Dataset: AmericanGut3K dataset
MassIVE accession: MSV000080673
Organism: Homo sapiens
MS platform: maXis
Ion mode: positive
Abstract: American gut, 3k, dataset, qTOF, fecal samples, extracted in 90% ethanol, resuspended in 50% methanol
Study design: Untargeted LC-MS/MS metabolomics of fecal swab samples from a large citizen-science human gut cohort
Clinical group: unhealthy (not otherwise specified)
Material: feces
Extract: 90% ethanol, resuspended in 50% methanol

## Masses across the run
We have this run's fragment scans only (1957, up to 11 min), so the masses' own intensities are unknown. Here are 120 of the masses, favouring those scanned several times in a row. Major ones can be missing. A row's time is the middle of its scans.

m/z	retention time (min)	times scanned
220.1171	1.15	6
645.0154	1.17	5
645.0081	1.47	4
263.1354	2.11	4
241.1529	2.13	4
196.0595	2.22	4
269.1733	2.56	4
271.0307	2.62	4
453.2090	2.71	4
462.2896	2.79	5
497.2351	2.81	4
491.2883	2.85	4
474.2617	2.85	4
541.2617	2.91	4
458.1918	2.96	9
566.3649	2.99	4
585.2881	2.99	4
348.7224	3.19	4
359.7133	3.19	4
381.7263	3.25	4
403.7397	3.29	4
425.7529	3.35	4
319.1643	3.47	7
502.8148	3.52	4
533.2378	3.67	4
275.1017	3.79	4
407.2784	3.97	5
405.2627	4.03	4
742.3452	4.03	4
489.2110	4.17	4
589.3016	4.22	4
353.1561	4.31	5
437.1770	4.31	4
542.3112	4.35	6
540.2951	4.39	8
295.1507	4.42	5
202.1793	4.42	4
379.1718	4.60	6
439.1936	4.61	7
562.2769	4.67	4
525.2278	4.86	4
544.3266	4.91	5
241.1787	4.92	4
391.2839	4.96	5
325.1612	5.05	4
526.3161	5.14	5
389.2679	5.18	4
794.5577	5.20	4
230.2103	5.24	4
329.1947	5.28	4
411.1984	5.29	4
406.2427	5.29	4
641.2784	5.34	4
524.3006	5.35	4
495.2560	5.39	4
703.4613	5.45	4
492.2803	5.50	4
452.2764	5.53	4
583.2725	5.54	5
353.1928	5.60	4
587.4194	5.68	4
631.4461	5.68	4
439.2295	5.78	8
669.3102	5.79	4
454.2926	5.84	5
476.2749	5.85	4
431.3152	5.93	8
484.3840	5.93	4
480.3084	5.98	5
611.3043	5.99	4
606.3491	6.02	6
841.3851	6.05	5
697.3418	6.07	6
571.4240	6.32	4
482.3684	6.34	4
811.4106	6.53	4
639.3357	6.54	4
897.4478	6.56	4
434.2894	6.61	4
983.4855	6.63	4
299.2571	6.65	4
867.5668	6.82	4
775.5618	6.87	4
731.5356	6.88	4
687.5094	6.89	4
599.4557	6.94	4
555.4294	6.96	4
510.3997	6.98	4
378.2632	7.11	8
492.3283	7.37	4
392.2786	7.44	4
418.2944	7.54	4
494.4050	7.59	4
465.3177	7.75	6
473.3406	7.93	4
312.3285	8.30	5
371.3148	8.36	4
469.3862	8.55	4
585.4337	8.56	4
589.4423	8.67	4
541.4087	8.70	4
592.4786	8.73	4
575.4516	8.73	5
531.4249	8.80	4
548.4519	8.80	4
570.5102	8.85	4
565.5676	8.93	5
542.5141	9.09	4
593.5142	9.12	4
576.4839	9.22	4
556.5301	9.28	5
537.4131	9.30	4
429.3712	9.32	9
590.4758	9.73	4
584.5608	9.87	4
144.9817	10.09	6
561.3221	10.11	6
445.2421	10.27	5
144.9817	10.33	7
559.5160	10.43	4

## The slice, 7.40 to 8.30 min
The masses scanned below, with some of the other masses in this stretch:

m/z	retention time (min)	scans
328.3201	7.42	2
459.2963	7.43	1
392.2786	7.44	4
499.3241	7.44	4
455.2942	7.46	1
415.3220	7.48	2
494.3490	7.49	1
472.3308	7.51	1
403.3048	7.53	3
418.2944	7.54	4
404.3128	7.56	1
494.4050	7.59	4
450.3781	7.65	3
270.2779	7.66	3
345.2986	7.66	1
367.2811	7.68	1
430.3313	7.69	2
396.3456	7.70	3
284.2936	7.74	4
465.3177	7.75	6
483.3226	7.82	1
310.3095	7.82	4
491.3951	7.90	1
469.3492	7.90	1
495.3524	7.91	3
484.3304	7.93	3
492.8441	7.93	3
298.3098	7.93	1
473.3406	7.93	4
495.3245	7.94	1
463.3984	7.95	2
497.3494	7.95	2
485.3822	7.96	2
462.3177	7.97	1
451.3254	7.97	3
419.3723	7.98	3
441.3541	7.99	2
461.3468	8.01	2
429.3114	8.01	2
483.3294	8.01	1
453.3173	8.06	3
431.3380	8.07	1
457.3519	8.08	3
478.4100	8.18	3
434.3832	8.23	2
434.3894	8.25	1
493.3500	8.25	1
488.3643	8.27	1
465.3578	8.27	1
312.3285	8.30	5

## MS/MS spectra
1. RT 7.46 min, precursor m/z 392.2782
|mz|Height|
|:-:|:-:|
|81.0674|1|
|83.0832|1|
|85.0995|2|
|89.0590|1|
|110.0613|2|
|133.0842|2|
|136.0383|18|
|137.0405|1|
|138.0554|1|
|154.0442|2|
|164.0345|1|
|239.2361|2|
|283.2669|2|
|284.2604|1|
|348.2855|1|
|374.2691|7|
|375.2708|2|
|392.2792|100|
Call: The ion is C23H38NO4+. Confidence 1.00.
Peak formulas, by exact mass: m/z 85.0995 C6H13+; m/z 136.0383 C7H6NO2+; m/z 138.0554 C7H8NO2+; m/z 164.0345 C8H6NO3+; m/z 239.2361 C16H31O+; m/z 348.2855 C22H38NO2+; m/z 374.2691 C23H36NO3+; m/z 392.2792 precursor

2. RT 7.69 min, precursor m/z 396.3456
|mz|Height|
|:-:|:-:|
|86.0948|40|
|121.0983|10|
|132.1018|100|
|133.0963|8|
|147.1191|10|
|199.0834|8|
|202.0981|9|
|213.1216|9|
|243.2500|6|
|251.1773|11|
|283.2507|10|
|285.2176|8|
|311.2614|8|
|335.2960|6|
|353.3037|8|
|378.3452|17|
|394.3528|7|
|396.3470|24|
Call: Probably FA 18:1 amide of leucine, C24H45NO3, as [M+H]+. Confidence 0.77.
Peak formulas, by exact mass: m/z 86.0948 C5H12N+; m/z 132.1018 C6H14NO2+; m/z 353.3037 C22H41O3+; m/z 396.3470 precursor

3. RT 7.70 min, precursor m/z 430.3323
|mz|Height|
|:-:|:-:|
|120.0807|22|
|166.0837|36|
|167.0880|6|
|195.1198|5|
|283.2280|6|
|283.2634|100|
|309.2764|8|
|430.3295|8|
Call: Tentatively the lipid FA 18:1 amide of phenylalanine (C27H43NO3, [M+H]+). Confidence 0.62.
Peak formulas, by exact mass: m/z 120.0807 C8H10N+; m/z 283.2634 C18H35O2+; m/z 309.2764 C20H37O2+; m/z 430.3295 precursor

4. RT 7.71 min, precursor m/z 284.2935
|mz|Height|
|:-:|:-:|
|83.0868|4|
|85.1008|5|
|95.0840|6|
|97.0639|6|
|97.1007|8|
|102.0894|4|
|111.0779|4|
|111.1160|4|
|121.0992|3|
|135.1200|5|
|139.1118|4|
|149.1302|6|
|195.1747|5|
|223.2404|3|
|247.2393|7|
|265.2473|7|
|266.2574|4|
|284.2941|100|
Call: Ion formula probably C18H38NO+.

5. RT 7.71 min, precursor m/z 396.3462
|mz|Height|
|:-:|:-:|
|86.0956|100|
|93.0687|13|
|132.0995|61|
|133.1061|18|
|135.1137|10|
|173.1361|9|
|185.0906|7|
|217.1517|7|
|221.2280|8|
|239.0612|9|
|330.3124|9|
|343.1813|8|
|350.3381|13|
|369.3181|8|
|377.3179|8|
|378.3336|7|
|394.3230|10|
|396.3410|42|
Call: Tentatively the lipid FA 18:1 amide of leucine (C24H45NO3, [M+H]+). A better scan would help confirm this. Confidence 0.54.
Peak formulas, by exact mass: m/z 86.0956 C5H12N+; m/z 93.0687 C7H9+; m/z 330.3124 C23H40N+; m/z 350.3381 C23H44NO+; m/z 378.3336 C24H44NO2+; m/z 396.3410 precursor

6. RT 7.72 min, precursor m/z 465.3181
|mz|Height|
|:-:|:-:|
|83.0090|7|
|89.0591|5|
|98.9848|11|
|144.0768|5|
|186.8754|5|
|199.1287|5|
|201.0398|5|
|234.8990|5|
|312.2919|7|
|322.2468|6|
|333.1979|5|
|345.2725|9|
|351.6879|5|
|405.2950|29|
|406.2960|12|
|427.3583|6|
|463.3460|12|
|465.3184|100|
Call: Ion formula probably C25H46NaO6+. A better scan would help confirm this.

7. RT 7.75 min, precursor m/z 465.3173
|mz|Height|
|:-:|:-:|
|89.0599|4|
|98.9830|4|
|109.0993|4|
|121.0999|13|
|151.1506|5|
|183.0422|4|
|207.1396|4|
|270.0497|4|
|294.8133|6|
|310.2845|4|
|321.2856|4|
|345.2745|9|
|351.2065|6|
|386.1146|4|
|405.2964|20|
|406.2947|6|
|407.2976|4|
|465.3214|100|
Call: Precursor loses C2H4O2 to 405.2964. By mass alone: 89.0599 C4H9O2+. Often a marker: 89.0599 (polyethylene glycol unit); isomers are possible.

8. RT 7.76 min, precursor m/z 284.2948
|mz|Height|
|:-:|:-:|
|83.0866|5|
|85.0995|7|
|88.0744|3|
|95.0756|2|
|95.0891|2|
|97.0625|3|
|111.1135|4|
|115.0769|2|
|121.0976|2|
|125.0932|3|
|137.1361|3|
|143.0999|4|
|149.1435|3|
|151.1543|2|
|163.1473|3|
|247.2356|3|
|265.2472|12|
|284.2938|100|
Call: The ion is C18H38NO+.

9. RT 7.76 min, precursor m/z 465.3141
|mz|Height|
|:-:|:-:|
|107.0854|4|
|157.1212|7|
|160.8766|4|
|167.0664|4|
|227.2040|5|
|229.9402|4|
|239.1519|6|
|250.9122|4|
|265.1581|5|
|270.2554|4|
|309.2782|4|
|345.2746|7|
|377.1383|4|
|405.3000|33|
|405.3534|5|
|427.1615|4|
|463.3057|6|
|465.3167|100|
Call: Ion formula probably C25H46NaO6+.
Peak formulas, by exact mass: m/z 107.0854 C8H11+; m/z 157.1212 C9H17O2+; m/z 167.0664 C7H12NaO3+; m/z 309.2782 C20H37O2+; m/z 405.3000 C25H41O4+; m/z 465.3167 precursor

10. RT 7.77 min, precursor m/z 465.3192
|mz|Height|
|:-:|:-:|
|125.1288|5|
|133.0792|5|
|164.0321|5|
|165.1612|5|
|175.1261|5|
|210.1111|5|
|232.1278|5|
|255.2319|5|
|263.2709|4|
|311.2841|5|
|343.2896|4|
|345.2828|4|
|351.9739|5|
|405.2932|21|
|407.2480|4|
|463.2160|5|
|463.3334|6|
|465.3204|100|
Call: Ion formula probably C27H45O6+. A better scan would help confirm this.

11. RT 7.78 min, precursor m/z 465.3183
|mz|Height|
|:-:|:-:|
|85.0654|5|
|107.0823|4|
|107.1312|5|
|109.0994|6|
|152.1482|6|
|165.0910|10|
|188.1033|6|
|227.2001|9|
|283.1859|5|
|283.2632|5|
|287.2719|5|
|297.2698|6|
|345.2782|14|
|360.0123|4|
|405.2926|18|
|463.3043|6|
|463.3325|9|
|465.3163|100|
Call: Ion formula probably C27H45O6+. A better scan would help confirm this.

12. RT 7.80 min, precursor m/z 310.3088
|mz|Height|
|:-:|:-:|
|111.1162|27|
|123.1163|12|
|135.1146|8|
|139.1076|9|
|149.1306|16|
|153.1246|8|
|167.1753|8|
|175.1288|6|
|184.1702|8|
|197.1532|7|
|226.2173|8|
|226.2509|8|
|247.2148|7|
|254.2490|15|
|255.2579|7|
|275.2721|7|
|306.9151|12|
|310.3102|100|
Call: C20H40NO+; most likely C20H39NO as [M+H]+. No structure assigned.

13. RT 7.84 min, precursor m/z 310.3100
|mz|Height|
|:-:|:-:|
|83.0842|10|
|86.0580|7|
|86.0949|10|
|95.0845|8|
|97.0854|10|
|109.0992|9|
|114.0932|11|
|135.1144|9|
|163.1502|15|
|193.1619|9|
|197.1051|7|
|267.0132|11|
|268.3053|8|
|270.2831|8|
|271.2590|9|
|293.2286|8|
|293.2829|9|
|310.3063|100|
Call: Ion formula probably C20H40NO+.

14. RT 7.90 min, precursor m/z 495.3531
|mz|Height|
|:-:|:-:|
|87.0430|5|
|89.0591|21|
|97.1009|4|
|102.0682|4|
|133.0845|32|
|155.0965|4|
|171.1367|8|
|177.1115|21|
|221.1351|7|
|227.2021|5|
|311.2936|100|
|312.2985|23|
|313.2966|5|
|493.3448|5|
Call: Ion formula probably C24H52N2O6P+. A better scan would help confirm this. Confidence 0.80.
Peak formulas, by exact mass: m/z 87.0430 C4H7O2+; m/z 97.1009 C7H13+; m/z 171.1367 C10H19O2+; m/z 311.2936 C20H39O2+

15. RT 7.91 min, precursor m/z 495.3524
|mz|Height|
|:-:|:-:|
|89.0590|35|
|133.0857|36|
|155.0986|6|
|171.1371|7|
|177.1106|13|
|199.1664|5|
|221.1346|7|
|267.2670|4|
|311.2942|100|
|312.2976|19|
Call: Ion formula probably C24H52N2O6P+. A better scan would help confirm this. Confidence 0.80.
Peak formulas, by exact mass: m/z 171.1371 C10H19O2+; m/z 199.1664 C12H23O2+; m/z 267.2670 C18H35O+; m/z 311.2942 C20H39O2+

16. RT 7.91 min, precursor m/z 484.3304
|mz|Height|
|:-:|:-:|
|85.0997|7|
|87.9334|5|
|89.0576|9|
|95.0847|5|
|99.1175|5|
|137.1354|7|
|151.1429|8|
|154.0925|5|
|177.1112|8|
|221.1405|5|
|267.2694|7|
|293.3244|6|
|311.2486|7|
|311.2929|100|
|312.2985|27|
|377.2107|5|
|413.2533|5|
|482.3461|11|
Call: By mass alone: 95.0847 C7H11+, 85.0997 C6H13+.

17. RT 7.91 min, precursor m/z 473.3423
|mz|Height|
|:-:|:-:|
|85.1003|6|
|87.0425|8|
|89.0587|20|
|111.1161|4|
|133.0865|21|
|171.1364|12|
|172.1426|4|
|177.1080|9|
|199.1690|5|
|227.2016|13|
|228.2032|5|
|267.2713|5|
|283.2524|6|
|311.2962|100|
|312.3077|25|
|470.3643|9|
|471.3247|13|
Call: Ion formula probably C26H49O7+. A better scan would help confirm this.

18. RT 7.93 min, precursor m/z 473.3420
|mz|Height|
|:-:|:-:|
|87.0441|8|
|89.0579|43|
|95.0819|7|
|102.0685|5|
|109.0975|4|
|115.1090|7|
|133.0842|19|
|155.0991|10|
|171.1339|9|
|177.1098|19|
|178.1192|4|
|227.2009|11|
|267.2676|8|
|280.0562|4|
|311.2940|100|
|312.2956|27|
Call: Ion formula probably C26H49O7+. A better scan would help confirm this. Confidence 0.71.
Peak formulas, by exact mass: m/z 87.0441 C4H7O2+; m/z 227.2009 C14H27O2+; m/z 267.2676 C18H35O+; m/z 311.2940 C20H39O2+
Candidates for C26H48O7 [M+H]+, with the chance of each: 2,2-dicyclohexyl-1,4,7,10,13,16,19-heptaoxacyclohenicosane, C1CCC(C2(C3CCCCC3)COCCOCCOCCOCCOCCOCCO2)CC1, p=0.27; other, p=0.73

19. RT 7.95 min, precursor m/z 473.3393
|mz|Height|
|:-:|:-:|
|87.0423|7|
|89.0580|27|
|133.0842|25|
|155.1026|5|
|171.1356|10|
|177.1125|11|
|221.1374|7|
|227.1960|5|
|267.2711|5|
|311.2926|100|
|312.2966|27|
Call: Ion formula probably C28H45N2O4+. A better scan would help confirm this. Confidence 0.73.
Peak formulas, by exact mass: m/z 87.0423 C4H7O2+; m/z 171.1356 C10H19O2+; m/z 311.2926 C20H39O2+

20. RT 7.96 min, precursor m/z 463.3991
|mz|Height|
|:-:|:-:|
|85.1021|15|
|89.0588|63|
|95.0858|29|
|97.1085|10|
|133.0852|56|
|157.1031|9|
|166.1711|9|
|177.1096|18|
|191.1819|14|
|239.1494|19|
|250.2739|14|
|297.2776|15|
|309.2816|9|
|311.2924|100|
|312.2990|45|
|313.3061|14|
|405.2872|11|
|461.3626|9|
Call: Formula candidates: C26H55O6+ 0.14. By mass alone: 95.0858 C7H11+, 89.0588 C4H9O2+. Often a marker: 89.0588 (polyethylene glycol unit); isomers are possible.

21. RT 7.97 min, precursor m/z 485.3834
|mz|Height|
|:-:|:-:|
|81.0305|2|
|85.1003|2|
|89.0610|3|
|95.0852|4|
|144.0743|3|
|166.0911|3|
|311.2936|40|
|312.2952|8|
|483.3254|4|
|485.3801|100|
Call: Ion formula probably C28H53O6+. Confidence 0.59.
Peak formulas, by exact mass: m/z 85.1003 C6H13+; m/z 95.0852 C7H11+; m/z 311.2936 C20H39O2+; m/z 485.3801 precursor
Candidates for C28H52O6 [M+H]+, with the chance of each: C=C(C)C(=O)OCCOCCOCCOC(=O)CCCCCCCCCCCCCCCCC, p=0.20; 2-(2-docosanoyloxypropanoyloxy)propanoic acid, CCCCCCCCCCCCCCCCCCCCCC(=O)OC(C)C(=O)OC(C)C(=O)O, p=0.03; other, p=0.77

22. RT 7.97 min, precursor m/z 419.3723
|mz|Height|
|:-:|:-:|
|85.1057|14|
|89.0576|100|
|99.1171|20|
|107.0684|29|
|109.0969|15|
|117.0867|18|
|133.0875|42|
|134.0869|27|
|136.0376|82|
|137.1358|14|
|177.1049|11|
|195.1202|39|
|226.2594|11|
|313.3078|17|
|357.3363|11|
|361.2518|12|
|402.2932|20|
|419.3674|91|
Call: C24H51O5+; most likely C24H50O5 as [M+H]+. No structure assigned.

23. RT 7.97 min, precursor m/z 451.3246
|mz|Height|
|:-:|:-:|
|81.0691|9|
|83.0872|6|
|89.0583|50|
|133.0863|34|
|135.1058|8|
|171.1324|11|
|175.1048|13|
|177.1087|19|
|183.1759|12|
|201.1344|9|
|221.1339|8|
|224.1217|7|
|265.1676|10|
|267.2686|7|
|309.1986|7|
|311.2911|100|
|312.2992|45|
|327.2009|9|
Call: By mass alone: 89.0583 C4H9O2+, 81.0691 C6H9+. Often a marker: 89.0583 (polyethylene glycol unit); isomers are possible.

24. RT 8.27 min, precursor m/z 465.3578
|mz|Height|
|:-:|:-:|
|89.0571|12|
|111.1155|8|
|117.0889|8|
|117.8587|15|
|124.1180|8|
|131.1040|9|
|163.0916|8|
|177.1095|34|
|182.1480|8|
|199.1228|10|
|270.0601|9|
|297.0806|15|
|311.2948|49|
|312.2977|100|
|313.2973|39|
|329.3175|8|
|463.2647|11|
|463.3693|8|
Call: By mass alone: 111.1155 C8H15+.

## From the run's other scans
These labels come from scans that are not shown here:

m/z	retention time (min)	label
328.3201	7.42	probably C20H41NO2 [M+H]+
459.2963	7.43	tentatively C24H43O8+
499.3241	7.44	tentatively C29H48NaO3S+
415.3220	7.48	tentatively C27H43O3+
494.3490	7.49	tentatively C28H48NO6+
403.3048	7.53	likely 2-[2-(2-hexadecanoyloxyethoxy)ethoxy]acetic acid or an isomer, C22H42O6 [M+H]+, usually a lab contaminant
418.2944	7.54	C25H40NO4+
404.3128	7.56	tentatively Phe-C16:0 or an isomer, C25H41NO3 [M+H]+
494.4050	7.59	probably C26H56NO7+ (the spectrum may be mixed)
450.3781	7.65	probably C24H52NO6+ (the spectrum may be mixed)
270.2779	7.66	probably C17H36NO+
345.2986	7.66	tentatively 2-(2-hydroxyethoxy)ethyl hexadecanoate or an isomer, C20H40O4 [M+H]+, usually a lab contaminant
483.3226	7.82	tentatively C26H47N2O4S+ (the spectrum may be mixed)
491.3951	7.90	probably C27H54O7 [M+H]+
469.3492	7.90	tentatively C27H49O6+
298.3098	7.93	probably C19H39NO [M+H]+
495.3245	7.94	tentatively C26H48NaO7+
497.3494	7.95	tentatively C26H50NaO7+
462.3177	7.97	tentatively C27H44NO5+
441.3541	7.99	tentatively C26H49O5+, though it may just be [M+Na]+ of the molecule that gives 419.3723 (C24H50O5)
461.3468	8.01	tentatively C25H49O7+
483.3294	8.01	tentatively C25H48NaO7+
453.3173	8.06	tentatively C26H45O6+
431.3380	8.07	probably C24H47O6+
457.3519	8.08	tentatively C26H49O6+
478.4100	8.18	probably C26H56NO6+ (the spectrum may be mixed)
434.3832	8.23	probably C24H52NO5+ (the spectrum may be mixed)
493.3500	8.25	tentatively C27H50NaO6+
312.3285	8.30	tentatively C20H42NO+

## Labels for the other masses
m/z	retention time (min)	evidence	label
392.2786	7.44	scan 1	C23H38NO4+
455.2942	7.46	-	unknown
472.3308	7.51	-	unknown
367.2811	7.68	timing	probably [M+Na]+ of the molecule that gives 345.2986 (tentatively 2-(2-hydroxyethoxy)ethyl hexadecanoate or an isomer), usually a lab contaminant
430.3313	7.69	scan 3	tentatively FA 18:1 amide of phenylalanine, C27H43NO3 [M+H]+
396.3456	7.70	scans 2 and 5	likely FA 18:1 amide of leucine, C24H45NO3 [M+H]+
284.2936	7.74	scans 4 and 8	tentatively C18H38NO+
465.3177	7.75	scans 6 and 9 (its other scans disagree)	tentatively C25H46NaO6+
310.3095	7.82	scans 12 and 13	probably C20H39NO [M+H]+
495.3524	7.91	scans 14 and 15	tentatively C24H52N2O6P+
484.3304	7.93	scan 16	unknown
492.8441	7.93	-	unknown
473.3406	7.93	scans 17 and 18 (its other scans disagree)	tentatively C26H49O7+
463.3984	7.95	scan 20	unknown
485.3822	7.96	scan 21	tentatively C28H53O6+
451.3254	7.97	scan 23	unknown
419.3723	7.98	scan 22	probably C24H50O5 [M+H]+
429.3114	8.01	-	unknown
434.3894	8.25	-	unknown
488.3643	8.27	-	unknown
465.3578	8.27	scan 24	unknown

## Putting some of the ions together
- At 7.66 min, 2 masses probably come from one molecule, tentatively 2-(2-hydroxyethoxy)ethyl hexadecanoate or an isomer (C20H40O4), usually a lab contaminant: 345.2986 [M+H]+ and 367.2811 [M+Na]+.